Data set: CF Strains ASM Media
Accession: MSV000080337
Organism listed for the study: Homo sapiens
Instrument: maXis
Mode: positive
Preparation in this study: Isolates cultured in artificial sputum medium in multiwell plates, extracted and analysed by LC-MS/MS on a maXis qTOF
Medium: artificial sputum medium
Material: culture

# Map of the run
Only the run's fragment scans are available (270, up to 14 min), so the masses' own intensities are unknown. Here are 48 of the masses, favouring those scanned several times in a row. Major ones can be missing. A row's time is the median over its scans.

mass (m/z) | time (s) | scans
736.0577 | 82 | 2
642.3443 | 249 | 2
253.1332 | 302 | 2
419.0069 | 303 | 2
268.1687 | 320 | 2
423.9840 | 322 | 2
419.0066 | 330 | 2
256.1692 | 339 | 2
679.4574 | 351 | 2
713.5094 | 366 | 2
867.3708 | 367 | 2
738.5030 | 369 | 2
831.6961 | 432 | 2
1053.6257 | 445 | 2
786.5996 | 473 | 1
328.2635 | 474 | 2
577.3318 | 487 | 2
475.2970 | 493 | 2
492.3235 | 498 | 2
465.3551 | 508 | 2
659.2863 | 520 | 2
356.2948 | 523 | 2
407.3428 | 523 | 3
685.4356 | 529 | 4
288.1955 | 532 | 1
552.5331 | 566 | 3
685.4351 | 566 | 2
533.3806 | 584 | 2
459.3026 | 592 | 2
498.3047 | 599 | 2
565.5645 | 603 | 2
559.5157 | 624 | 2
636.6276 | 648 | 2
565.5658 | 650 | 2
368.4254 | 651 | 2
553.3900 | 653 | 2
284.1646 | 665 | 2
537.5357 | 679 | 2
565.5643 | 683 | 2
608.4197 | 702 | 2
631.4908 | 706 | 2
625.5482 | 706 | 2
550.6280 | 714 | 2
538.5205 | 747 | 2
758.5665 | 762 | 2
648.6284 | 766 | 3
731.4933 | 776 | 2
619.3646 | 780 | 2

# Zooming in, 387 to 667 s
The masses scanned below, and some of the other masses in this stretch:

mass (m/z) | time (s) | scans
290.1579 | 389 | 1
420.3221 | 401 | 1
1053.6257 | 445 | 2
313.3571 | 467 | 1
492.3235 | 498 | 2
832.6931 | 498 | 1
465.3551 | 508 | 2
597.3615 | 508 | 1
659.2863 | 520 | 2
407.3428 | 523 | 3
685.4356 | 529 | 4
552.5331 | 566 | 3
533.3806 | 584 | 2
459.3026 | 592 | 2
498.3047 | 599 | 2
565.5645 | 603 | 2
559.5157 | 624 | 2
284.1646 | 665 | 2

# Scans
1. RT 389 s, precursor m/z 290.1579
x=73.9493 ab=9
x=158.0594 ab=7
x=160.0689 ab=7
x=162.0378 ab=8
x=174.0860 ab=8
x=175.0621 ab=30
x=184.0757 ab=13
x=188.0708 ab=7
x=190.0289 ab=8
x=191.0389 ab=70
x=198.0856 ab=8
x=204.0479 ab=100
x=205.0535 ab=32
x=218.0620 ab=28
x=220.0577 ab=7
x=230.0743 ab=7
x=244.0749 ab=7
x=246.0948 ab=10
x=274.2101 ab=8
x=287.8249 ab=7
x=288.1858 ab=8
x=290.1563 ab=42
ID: Tentative composition C17H24NOS+.
Peak assignments: m/z 290.1563 C17H24NOS+ (precursor); m/z 246.0948 C14H16NOS+ loss of C3H8; m/z 218.0620 C12H12NOS+ loss of C5H12; m/z 204.0479 C11H10NOS+ loss of C6H14; m/z 184.0757 C12H10NO+; m/z 162.0378 C9H8NS+; m/z 158.0594 C10H8NO+

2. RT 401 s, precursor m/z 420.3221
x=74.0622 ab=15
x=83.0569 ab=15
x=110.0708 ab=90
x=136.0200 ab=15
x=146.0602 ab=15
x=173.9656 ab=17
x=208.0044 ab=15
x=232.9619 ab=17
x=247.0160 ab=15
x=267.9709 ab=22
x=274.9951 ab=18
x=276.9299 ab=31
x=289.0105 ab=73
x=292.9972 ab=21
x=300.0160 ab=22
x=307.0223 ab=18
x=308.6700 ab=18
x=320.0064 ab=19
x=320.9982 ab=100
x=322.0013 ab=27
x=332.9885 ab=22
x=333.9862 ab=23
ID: Tentative composition C24H42N3O3+. Some main peaks are unassigned, so the spectrum may be mixed.

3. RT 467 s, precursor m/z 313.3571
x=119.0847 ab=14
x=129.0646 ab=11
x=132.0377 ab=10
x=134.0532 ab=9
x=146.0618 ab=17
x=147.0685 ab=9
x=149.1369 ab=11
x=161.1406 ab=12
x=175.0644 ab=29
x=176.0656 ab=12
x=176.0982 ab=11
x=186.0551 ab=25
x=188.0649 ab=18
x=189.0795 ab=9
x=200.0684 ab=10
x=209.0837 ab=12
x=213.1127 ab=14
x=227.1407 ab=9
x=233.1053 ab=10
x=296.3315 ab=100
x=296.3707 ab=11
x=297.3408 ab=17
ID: Tentative composition C20H45N2+. Some main peaks are unassigned, so the spectrum may be mixed.

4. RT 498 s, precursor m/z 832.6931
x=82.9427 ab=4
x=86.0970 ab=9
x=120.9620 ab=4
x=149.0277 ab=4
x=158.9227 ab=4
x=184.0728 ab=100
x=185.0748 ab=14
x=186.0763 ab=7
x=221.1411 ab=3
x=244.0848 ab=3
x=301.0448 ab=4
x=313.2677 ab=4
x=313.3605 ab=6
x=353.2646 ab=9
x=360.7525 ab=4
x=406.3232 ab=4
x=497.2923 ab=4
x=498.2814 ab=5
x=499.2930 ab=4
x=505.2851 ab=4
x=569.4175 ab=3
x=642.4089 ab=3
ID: Tentative composition C47H96N2O7P+. The selected precursor is its M+1 isotope peak.

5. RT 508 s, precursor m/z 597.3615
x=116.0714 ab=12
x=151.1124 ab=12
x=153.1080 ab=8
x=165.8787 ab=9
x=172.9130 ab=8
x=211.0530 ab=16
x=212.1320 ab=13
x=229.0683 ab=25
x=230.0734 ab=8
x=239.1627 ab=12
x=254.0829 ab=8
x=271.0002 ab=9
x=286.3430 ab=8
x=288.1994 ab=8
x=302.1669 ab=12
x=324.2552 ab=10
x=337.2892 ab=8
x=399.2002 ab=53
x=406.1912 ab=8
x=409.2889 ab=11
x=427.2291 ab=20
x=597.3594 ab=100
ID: Fragments with one fitting formula: 116.0714 C5H10NO2+.

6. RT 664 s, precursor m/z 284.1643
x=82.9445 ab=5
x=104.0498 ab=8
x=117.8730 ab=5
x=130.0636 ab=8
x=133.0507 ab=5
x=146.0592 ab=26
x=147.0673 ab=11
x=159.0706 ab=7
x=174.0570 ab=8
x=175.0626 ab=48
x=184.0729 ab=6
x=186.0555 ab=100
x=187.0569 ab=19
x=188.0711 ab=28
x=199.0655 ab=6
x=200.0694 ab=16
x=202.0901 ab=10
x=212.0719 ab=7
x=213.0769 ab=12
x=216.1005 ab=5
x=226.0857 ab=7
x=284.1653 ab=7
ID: Tentative composition C18H22NO2+. The call may need more than this one scan.
Possible structures for C18H21NO2 [M+H]+ (probability): CCCCCC=CC=Cc1cc(=O)c2ccccc2n1O (in silico) (0.10); not listed (0.90)
Peak assignments: m/z 284.1653 C18H22NO2+ (precursor); m/z 226.0857 C14H12NO2+ loss of C4H10; m/z 216.1005 C13H14NO2+ loss of C5H8; m/z 212.0719 C13H10NO2+ loss of C5H12; m/z 200.0694 C12H10NO2+ loss of C6H12; m/z 188.0711 C11H10NO2+ loss of C7H12; m/z 186.0555 C11H8NO2+ loss of C7H14; m/z 146.0592 C9H8NO+; m/z 104.0498 C7H6N+

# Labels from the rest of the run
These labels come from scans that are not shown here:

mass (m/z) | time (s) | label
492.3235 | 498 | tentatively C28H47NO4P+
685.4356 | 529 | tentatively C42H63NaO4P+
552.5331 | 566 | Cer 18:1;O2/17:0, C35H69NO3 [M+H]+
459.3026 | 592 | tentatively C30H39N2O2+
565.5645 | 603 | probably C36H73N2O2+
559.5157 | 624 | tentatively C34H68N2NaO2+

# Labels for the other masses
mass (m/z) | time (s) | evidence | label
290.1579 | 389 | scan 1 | tentatively C17H24NOS+
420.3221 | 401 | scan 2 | tentatively C24H42N3O3+ (the spectrum may be mixed)
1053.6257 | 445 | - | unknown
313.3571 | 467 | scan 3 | tentatively C20H45N2+ (the spectrum may be mixed)
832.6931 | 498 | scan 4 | perhaps an isotope peak of C47H96N2O7P+
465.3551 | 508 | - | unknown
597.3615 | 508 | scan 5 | unknown
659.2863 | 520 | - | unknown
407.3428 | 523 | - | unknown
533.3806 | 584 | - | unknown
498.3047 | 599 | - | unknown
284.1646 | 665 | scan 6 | tentatively C18H22NO2+